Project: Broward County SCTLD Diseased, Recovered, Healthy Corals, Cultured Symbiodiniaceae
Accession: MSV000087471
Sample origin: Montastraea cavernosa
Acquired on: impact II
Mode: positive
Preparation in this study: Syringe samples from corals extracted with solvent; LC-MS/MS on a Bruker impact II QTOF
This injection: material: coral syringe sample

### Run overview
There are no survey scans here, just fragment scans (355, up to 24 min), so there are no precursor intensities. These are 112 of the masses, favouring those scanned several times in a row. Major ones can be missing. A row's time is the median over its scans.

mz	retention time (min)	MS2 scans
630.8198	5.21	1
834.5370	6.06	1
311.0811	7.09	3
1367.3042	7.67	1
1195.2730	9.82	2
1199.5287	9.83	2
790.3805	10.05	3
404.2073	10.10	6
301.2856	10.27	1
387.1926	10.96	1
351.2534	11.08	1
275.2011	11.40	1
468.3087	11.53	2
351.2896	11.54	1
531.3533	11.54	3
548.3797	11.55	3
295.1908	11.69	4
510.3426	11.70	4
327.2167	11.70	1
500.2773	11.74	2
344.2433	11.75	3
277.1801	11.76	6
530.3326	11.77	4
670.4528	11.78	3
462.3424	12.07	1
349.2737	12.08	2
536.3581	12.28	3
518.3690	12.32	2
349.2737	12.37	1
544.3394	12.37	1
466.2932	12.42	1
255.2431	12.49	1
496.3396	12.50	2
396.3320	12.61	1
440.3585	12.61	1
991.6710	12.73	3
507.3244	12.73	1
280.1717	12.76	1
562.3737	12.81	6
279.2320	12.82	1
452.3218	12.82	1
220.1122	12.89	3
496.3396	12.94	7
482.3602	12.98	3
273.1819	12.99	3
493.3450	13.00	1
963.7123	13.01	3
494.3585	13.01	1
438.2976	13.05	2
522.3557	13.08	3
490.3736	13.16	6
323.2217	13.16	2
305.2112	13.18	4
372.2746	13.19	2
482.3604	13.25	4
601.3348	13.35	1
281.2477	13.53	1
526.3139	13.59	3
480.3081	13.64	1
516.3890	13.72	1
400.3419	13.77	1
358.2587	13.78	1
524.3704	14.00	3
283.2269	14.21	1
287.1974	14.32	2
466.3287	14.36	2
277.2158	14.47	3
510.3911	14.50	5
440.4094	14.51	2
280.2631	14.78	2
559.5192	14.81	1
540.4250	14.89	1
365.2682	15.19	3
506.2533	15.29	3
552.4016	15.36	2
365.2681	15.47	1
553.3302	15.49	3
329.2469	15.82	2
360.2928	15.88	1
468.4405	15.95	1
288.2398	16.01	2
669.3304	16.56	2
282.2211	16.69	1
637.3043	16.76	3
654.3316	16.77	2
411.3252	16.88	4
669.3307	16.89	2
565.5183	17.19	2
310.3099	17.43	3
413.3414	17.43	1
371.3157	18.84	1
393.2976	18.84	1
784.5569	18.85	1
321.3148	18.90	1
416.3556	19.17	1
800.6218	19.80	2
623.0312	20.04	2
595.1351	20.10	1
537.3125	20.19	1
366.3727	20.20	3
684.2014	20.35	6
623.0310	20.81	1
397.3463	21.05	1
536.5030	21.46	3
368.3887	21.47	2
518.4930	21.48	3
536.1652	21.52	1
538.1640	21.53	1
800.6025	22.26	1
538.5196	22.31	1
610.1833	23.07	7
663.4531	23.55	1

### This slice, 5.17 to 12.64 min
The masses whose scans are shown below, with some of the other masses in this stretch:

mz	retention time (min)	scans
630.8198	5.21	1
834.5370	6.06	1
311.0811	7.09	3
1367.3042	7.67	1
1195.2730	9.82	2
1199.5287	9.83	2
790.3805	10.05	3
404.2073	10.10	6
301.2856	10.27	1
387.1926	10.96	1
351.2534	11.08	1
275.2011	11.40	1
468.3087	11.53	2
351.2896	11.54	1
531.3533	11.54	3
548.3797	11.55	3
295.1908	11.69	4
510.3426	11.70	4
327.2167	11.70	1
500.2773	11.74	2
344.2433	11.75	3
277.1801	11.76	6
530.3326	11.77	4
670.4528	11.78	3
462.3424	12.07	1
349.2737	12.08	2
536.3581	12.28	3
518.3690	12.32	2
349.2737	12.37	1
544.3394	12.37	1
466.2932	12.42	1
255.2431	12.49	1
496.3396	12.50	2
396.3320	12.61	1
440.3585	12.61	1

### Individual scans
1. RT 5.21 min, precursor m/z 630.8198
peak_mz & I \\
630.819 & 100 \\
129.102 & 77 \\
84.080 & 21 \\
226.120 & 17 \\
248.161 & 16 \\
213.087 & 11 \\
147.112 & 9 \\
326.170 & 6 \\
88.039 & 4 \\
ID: Fragments with one fitting formula: 147.112 C6H15N2O2+, 129.102 C6H13N2O+, 88.039 C3H6NO2+, 84.080 C5H10N+. Commonly read as 84.080 (lysine or pipecolate immonium), though other structures fit.

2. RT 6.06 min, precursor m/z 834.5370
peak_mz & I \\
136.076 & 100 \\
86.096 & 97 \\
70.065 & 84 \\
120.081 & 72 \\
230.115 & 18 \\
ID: Fragments with one fitting formula: 136.076 C8H10NO+, 120.081 C8H10N+, 86.096 C5H12N+, 70.065 C4H8N+. Commonly read as 136.076 (tyrosine immonium), 120.081 (phenylalanine immonium), 86.096 (leucine or isoleucine immonium), though other structures fit.

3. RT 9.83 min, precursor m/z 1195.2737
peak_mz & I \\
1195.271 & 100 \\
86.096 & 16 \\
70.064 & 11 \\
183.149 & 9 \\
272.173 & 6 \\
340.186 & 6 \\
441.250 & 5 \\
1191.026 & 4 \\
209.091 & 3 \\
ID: Fragments with one fitting formula: 86.096 C5H12N+, 70.064 C4H8N+. Commonly read as 86.096 (leucine or isoleucine immonium), 70.064 (proline immonium), though other structures fit.

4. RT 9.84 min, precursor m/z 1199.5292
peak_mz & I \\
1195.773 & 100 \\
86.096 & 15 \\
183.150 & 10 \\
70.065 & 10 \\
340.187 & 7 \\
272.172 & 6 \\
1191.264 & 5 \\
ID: Fragments with one fitting formula: 86.096 C5H12N+, 70.065 C4H8N+. Commonly read as 86.096 (leucine or isoleucine immonium), though other structures fit.

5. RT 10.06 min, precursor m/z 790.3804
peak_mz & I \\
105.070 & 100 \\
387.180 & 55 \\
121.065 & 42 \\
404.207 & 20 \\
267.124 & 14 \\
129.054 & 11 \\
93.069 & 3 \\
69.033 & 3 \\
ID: Tentative composition C44H56NO12+. Another ion of the same compound would help confirm this. Estimated probability 0.72.
Annotated peaks: m/z 105.070 C8H9+; m/z 121.065 C8H9O+; m/z 129.054 C6H9O3+; m/z 267.124 C17H17NO2+•; m/z 387.180 C22H27O6+; m/z 404.207 C22H30NO6+

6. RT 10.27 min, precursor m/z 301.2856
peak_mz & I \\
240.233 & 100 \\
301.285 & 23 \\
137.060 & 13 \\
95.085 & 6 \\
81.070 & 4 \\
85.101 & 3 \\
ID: Likely formula C17H36N2O2 ([M+H]+, ion C17H37N2O2+). Estimated probability 0.89.
Annotated peaks: m/z 81.070 C6H9+; m/z 95.085 C7H11+; m/z 240.233 C15H30NO+; m/z 301.285 precursor

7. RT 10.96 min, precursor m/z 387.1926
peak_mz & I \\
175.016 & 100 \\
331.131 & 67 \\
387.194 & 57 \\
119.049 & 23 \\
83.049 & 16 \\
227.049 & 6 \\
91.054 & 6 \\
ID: Tentative composition C19H32O6P+. Estimated probability 0.66.
Candidates for C19H31O6P [M+H]+, with the chance of each: CC(C)(C)c1ccc(OP2(=O)OCC(CO)(CO)CO2)c(C(C)(C)C)c1 (in silico) 18%; other 82%
Annotated peaks: m/z 83.049 C5H7O+; m/z 91.054 C7H7+; m/z 119.049 C8H7O+; m/z 331.131 C15H24O6P+; m/z 387.194 precursor

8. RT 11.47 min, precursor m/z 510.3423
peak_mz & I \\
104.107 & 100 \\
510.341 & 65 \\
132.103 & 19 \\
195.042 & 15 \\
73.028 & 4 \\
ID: [M+H]+ of C28H47NO7; probably LDGCC 18:4, CCC=CCC=CCC=CCC=CCCCCC(=O)OCC(O)COC(OCC[N+](C)(C)C)C(=O)[O-] or a near isomer. Estimated probability 0.80. Class: Fatty Acyls.
Candidates for C28H47NO7 [M+H]+, with the chance of each: LDGCC 18:4, CCC=CCC=CCC=CCC=CCCCCC(=O)OCC(O)COC(OCC[N+](C)(C)C)C(=O)[O-] 46%; other 54%
Annotated peaks: m/z 73.028 C3H5O2+; m/z 104.107 C5H14NO+; m/z 510.341 precursor

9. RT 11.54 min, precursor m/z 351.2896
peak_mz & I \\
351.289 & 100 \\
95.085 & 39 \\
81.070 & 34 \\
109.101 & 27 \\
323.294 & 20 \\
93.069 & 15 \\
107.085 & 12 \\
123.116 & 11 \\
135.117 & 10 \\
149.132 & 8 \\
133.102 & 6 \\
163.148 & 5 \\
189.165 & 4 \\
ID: Composition C22H39O3+; not identified further. Estimated probability 0.99.
Annotated peaks: m/z 81.070 C6H9+; m/z 93.069 C7H9+; m/z 95.085 C7H11+; m/z 107.085 C8H11+; m/z 109.101 C8H13+; m/z 123.116 C9H15+; m/z 133.102 C10H13+; m/z 135.117 C10H15+; m/z 149.132 C11H17+; m/z 163.148 C12H19+; m/z 323.294 C21H39O2+; m/z 351.289 precursor

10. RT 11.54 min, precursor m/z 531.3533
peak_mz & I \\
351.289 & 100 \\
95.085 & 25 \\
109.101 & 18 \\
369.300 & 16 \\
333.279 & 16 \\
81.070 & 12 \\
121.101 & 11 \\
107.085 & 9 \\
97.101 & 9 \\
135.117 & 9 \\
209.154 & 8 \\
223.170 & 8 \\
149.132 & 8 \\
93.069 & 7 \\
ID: Composition C28H51O9+; not identified further. Another ion of the same compound would help confirm this. Estimated probability 0.93.
Annotated peaks: m/z 81.070 C6H9+; m/z 93.069 C7H9+; m/z 95.085 C7H11+; m/z 97.101 C7H13+; m/z 107.085 C8H11+; m/z 109.101 C8H13+; m/z 121.101 C9H13+; m/z 135.117 C10H15+; m/z 149.132 C11H17+; m/z 209.154 C13H21O2+; m/z 223.170 C14H23O2+; m/z 333.279 C22H37O2+; m/z 351.289 C22H39O3+; m/z 369.300 C22H41O4+

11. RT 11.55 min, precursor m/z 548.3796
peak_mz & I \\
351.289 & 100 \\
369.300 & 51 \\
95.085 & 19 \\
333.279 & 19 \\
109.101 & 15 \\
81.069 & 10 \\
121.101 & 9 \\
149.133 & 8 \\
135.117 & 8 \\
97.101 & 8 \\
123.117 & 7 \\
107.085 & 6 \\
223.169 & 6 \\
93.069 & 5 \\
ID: Likely formula C28H50O9 ([M+NH4]+, ion C28H54NO9+). Estimated probability 0.97.
Annotated peaks: m/z 81.069 C6H9+; m/z 93.069 C7H9+; m/z 95.085 C7H11+; m/z 97.101 C7H13+; m/z 107.085 C8H11+; m/z 109.101 C8H13+; m/z 121.101 C9H13+; m/z 123.117 C9H15+; m/z 135.117 C10H15+; m/z 149.133 C11H17+; m/z 223.169 C14H23O2+; m/z 351.289 C22H39O3+; m/z 369.300 C22H41O4+

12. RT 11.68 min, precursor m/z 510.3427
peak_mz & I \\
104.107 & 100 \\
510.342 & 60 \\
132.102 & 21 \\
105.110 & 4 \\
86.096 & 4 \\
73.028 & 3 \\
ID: [M+H]+ of C28H47NO7; probably LDGCC 18:4, CCC=CCC=CCC=CCC=CCCCCC(=O)OCC(O)COC(OCC[N+](C)(C)C)C(=O)[O-] or a near isomer. Estimated probability 0.78. Class: Fatty Acyls.
Annotated peaks: m/z 86.096 C5H12N+; m/z 104.107 C5H14NO+; m/z 132.102 C6H14NO2+; m/z 510.342 precursor

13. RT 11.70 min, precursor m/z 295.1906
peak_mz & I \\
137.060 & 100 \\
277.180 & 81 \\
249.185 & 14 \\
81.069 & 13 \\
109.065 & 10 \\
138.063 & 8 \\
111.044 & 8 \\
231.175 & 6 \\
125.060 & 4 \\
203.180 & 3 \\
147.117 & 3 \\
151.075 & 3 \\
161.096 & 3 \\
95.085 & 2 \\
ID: Composition C17H27O4+; not identified further. Estimated probability 1.00.
Annotated peaks: m/z 81.069 C6H9+; m/z 109.065 C7H9O+; m/z 111.044 C6H7O2+; m/z 137.060 C8H9O2+; m/z 231.175 C16H23O+; m/z 249.185 C16H25O2+; m/z 277.180 C17H25O3+

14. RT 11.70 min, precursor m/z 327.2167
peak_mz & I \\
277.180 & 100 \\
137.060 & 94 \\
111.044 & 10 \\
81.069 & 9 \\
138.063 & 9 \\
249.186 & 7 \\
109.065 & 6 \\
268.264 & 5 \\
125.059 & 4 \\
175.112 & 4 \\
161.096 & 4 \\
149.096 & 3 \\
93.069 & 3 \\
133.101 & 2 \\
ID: Tentative composition C18H31O5+. Estimated probability 0.52.
Candidates for C18H30O5 [M+H]+, with the chance of each: 11-(2-methoxy-3,4-dimethyl-5-oxofuran-2-yl)undecanoic acid, COC1(CCCCCCCCCCC(=O)O)OC(=O)C(C)=C1C 23%; COC(=O)CCCCCCCCCCC1(O)OC(=O)C(C)=C1C 6%; other 71%
Annotated peaks: m/z 81.069 C6H9+; m/z 109.065 C7H9O+; m/z 111.044 C6H7O2+; m/z 125.059 C7H9O2+; m/z 137.060 C8H9O2+; m/z 277.180 C17H25O3+

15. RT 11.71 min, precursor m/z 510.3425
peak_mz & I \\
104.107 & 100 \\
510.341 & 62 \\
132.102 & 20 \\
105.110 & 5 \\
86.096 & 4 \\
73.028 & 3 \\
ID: [M+H]+ of C28H47NO7; probably LDGCC 18:4, CCC=CCC=CCC=CCC=CCCCCC(=O)OCC(O)COC(OCC[N+](C)(C)C)C(=O)[O-] or a near isomer. Estimated probability 0.78. Class: Fatty Acyls.
Annotated peaks: m/z 104.107 C5H14NO+; m/z 132.102 C6H14NO2+; m/z 510.341 precursor

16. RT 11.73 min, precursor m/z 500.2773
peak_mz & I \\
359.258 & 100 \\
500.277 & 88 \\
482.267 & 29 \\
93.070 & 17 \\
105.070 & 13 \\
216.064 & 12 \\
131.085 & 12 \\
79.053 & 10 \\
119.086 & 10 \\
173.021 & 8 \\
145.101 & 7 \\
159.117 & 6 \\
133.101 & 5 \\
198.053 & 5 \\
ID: [M+H]+ of LPE 20:5, C25H42NO7P (rule-based lipid annotation).
Annotated peaks: m/z 79.053 C6H7+; m/z 93.070 C7H9+; m/z 105.070 C8H9+; m/z 119.086 C9H11+; m/z 131.085 C10H11+; m/z 133.101 C10H13+; m/z 145.101 C11H13+; m/z 159.117 C12H15+; m/z 173.021 C3H10O6P+; m/z 198.053 C12H8NO2+; m/z 216.064 C12H10NO3+; m/z 359.258 C23H35O3+; m/z 482.267 C25H41NO6P+; m/z 500.277 precursor

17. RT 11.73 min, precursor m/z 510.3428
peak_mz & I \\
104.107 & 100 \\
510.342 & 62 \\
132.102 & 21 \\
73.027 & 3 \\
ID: [M+H]+ of C28H47NO7; probably LDGCC 18:4, CCC=CCC=CCC=CCC=CCCCCC(=O)OCC(O)COC(OCC[N+](C)(C)C)C(=O)[O-] or a near isomer. Estimated probability 0.80. Class: Fatty Acyls.
Candidates for C28H47NO7 [M+H]+, with the chance of each: LDGCC 18:4, CCC=CCC=CCC=CCC=CCCCCC(=O)OCC(O)COC(OCC[N+](C)(C)C)C(=O)[O-] 46%; other 54%
Annotated peaks: m/z 104.107 C5H14NO+; m/z 132.102 C6H14NO2+; m/z 510.342 precursor

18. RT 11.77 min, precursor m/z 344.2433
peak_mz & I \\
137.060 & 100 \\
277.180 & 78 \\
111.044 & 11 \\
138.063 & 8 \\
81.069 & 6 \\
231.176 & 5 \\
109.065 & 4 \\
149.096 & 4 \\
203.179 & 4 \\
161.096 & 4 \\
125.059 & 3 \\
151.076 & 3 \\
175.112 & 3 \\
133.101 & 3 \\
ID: Likely formula C18H30O5 ([M+NH4]+, ion C18H34NO5+). This scan alone may not settle the call. Estimated probability 0.92.
Candidates for C18H30O5 [M+NH4]+, with the chance of each: 11-(2-methoxy-3,4-dimethyl-5-oxofuran-2-yl)undecanoic acid, COC1(CCCCCCCCCCC(=O)O)OC(=O)C(C)=C1C 19%; COC(=O)CCCCCCCCCCC1(O)OC(=O)C(C)=C1C 5%; methyl 13-oxo-13-(2-oxooxolan-3-yl)tridecanoate, COC(=O)CCCCCCCCCCCC(=O)C1CCOC1=O 3%; other 73%
Annotated peaks: m/z 81.069 C6H9+; m/z 109.065 C7H9O+; m/z 111.044 C6H7O2+; m/z 137.060 C8H9O2+; m/z 277.180 C17H25O3+

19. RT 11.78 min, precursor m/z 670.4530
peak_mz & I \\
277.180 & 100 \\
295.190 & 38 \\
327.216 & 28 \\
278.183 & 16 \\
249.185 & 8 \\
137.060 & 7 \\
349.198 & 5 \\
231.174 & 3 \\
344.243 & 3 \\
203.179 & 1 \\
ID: Appears at about the same time as scan 18, and the two masses fit one molecule, C18H30O5, as [M+NH4]+ there and [2M+NH4]+ here. The ion is then C36H64NO10+.
Annotated peaks: m/z 137.060 C8H9O2+; m/z 249.185 C16H25O2+; m/z 277.180 C17H25O3+; m/z 295.190 C17H27O4+; m/z 327.216 C18H31O5+

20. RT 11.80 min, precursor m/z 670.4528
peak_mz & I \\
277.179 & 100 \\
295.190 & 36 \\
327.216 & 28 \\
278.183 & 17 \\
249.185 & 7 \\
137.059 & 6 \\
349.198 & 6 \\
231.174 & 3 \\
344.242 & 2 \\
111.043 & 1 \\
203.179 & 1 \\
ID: Comes out with scan 18, and together they fit one molecule, C18H30O5, as [M+NH4]+ there and [2M+NH4]+ here. The ion is then C36H64NO10+.
Annotated peaks: m/z 137.059 C8H9O2+; m/z 249.185 C16H25O2+; m/z 277.179 C17H25O3+; m/z 295.190 C17H27O4+; m/z 327.216 C18H31O5+; m/z 349.198 C20H29O5+

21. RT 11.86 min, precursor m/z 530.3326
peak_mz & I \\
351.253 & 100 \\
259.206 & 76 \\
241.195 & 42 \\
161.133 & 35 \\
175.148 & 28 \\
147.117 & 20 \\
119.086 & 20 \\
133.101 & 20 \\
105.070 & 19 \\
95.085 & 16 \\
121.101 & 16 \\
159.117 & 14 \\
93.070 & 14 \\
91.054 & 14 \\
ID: Likely formula C27H44O9 ([M+NH4]+, ion C27H48NO9+). Estimated probability 0.96.
Annotated peaks: m/z 91.054 C7H7+; m/z 93.070 C7H9+; m/z 95.085 C7H11+; m/z 105.070 C8H9+; m/z 119.086 C9H11+; m/z 121.101 C9H13+; m/z 133.101 C10H13+; m/z 147.117 C11H15+; m/z 159.117 C12H15+; m/z 161.133 C12H17+; m/z 175.148 C13H19+; m/z 241.195 C18H25+; m/z 259.206 C18H27O+; m/z 351.253 C21H35O4+

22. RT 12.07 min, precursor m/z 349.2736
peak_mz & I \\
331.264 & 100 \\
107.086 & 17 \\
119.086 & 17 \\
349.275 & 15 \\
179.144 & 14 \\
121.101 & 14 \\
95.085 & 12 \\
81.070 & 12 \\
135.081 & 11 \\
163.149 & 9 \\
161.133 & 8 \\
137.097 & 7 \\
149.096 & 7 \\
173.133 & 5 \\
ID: Composition C22H37O3+; not identified further. Estimated probability 1.00.
Annotated peaks: m/z 81.070 C6H9+; m/z 95.085 C7H11+; m/z 107.086 C8H11+; m/z 119.086 C9H11+; m/z 121.101 C9H13+; m/z 135.081 C9H11O+; m/z 149.096 C10H13O+; m/z 173.133 C13H17+; m/z 331.264 C22H35O2+; m/z 349.275 precursor

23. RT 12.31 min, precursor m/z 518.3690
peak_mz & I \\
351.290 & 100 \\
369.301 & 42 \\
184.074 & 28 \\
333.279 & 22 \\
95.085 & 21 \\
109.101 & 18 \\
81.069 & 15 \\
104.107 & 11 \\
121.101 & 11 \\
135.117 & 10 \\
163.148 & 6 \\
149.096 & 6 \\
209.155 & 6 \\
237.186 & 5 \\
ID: Tentative composition C27H52NO8+. Estimated probability 0.88.
Annotated peaks: m/z 81.069 C6H9+; m/z 95.085 C7H11+; m/z 109.101 C8H13+; m/z 121.101 C9H13+; m/z 135.117 C10H15+; m/z 149.096 C10H13O+; m/z 163.148 C12H19+; m/z 369.301 C25H39NO+•

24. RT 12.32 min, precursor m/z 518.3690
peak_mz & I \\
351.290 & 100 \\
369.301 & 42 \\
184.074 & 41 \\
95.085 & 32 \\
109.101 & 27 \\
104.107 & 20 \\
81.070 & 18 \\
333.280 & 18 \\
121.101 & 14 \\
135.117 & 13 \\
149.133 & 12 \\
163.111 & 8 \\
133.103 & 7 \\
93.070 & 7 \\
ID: Fragments with one fitting formula: 163.111 C11H15O+, 135.117 C10H15+, 121.101 C9H13+, 109.101 C8H13+, 104.107 C5H14NO+, 95.085 C7H11+, 93.070 C7H9+, 81.070 C6H9+. Commonly read as 104.107 (choline), though other structures fit.

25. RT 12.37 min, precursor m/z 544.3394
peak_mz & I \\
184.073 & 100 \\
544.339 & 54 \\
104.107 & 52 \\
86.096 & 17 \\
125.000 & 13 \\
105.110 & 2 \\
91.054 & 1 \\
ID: LPC 20:4, C28H50NO7P, [M+H]+; lysophosphatidylcholine by its class-specific fragments.
Annotated peaks: m/z 86.096 C5H12N+; m/z 104.107 C5H14NO+; m/z 125.000 C2H6O4P+; m/z 184.073 C5H15NO4P+; m/z 544.339 precursor

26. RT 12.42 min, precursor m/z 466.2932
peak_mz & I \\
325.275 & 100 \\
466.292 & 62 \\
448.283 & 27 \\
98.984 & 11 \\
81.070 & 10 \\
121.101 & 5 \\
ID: [M+H]+ of LPE 17:1, C22H44NO7P (rule-based lipid annotation).
Annotated peaks: m/z 81.070 C6H9+; m/z 98.984 H4O4P+; m/z 121.101 C9H13+; m/z 325.275 C20H37O3+; m/z 448.283 C22H43NO6P+; m/z 466.292 precursor

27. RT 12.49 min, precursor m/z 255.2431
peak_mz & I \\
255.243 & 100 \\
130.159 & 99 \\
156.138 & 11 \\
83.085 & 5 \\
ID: Likely formula C15H30N2O ([M+H]+, ion C15H31N2O+). Estimated probability 0.99. Class: Organic carbonic acids and derivatives.
Candidates for C15H30N2O [M+H]+, with the chance of each: 1,1-dibutyl-3-cyclohexylurea, CCCCN(CCCC)C(=O)NC1CCCCC1 32%; 3-cyclohexyl-1,1-bis(2-methylpropyl)urea, CC(C)CN(CC(C)C)C(=O)NC1CCCCC1 17%; other 51%
Annotated peaks: m/z 83.085 C6H11+; m/z 130.159 C8H20N+; m/z 156.138 C9H18NO+; m/z 255.243 precursor

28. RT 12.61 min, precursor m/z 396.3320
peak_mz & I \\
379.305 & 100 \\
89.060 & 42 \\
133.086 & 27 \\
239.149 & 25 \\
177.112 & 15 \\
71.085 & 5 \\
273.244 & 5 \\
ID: Tentatively 2-[2-[2-[2-(2-decoxyethoxy)ethoxy]ethoxy]ethoxy]ethanol, CCCCCCCCCCOCCOCCOCCOCCOCCO or a related isomer (C20H42O6, [M+NH4]+). Estimated probability 0.50. Class: Organooxygen compounds.
Candidates for C20H42O6 [M+NH4]+, with the chance of each: 2-[2-[2-[2-(2-decoxyethoxy)ethoxy]ethoxy]ethoxy]ethanol, CCCCCCCCCCOCCOCCOCCOCCOCCO 35%; CC(C)CCCCCCCOCCOCCOCCOCCOCCO 11%; CCCCCCC(C)CCOCCOCCOCCOCCOCCO 5%; CCCCC(C)CCCCOCCOCCOCCOCCOCCO 5%; CCCCCCCC(C)COCCOCCOCCOCCOCCO 5%; other 39%
Annotated peaks: m/z 71.085 C5H11+; m/z 89.060 C4H9O2+; m/z 133.086 C6H13O3+; m/z 177.112 C8H17O4+; m/z 239.149 C10H23O6+; m/z 379.305 C20H43O6+

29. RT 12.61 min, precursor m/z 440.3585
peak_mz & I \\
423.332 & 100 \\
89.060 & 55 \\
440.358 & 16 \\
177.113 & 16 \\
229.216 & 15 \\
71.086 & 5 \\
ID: Neutral losses: NH3 to 423.332. Fragments with one fitting formula: 89.060 C4H9O2+, 71.086 C5H11+. Commonly read as 89.060 (polyethylene glycol unit), though other structures fit.

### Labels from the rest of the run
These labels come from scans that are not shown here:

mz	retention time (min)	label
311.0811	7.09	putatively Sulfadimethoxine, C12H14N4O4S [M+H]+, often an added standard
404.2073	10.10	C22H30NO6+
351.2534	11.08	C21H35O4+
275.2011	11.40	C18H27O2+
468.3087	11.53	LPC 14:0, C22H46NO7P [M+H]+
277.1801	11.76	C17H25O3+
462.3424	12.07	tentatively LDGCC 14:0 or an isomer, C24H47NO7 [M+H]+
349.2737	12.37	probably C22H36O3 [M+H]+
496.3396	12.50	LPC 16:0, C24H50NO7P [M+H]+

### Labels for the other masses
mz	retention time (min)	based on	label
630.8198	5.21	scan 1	unassigned
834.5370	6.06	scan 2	unassigned
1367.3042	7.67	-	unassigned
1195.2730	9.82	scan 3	unassigned
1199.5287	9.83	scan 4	unassigned
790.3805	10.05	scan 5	tentatively C44H56NO12+
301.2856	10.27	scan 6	probably C17H36N2O2 [M+H]+
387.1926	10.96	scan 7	tentatively C19H32O6P+
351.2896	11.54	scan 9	C22H39O3+
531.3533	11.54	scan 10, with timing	probably [M+H]+ of the molecule that gives 548.3797 (C28H50O9)
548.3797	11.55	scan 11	probably C28H50O9 [M+NH4]+
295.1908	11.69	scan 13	C17H27O4+
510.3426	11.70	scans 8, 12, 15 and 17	likely LDGCC 18:4 or an isomer, C28H47NO7 [M+H]+
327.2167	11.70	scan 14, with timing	probably [M+H]+ of the molecule that gives 344.2433 (C18H30O5)
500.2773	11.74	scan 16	LPE 20:5, C25H42NO7P [M+H]+
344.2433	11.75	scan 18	probably C18H30O5 [M+NH4]+
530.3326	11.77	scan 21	probably C27H44O9 [M+NH4]+
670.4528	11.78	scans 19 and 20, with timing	probably [2M+NH4]+ of the molecule that gives 344.2433 (C18H30O5)
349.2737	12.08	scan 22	C22H37O3+
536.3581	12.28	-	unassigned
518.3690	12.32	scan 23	tentatively C27H52NO8+
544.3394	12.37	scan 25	LPC 20:4, C28H50NO7P [M+H]+
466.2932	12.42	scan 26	LPE 17:1, C22H44NO7P [M+H]+
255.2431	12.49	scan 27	probably C15H30N2O [M+H]+
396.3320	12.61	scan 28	tentatively 2-[2-[2-[2-(2-decoxyethoxy)ethoxy]ethoxy]ethoxy]ethanol or an isomer, C20H42O6 [M+NH4]+, usually a lab contaminant
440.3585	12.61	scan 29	unassigned

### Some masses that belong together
- At 11.55 min, 2 masses probably come from one molecule, C28H50O9: 548.3797 [M+NH4]+ and 531.3533 [M+H]+.
- At 11.75 min, 3 masses probably come from one molecule, C18H30O5: 344.2433 [M+NH4]+, 327.2167 [M+H]+ and 670.4528 [2M+NH4]+.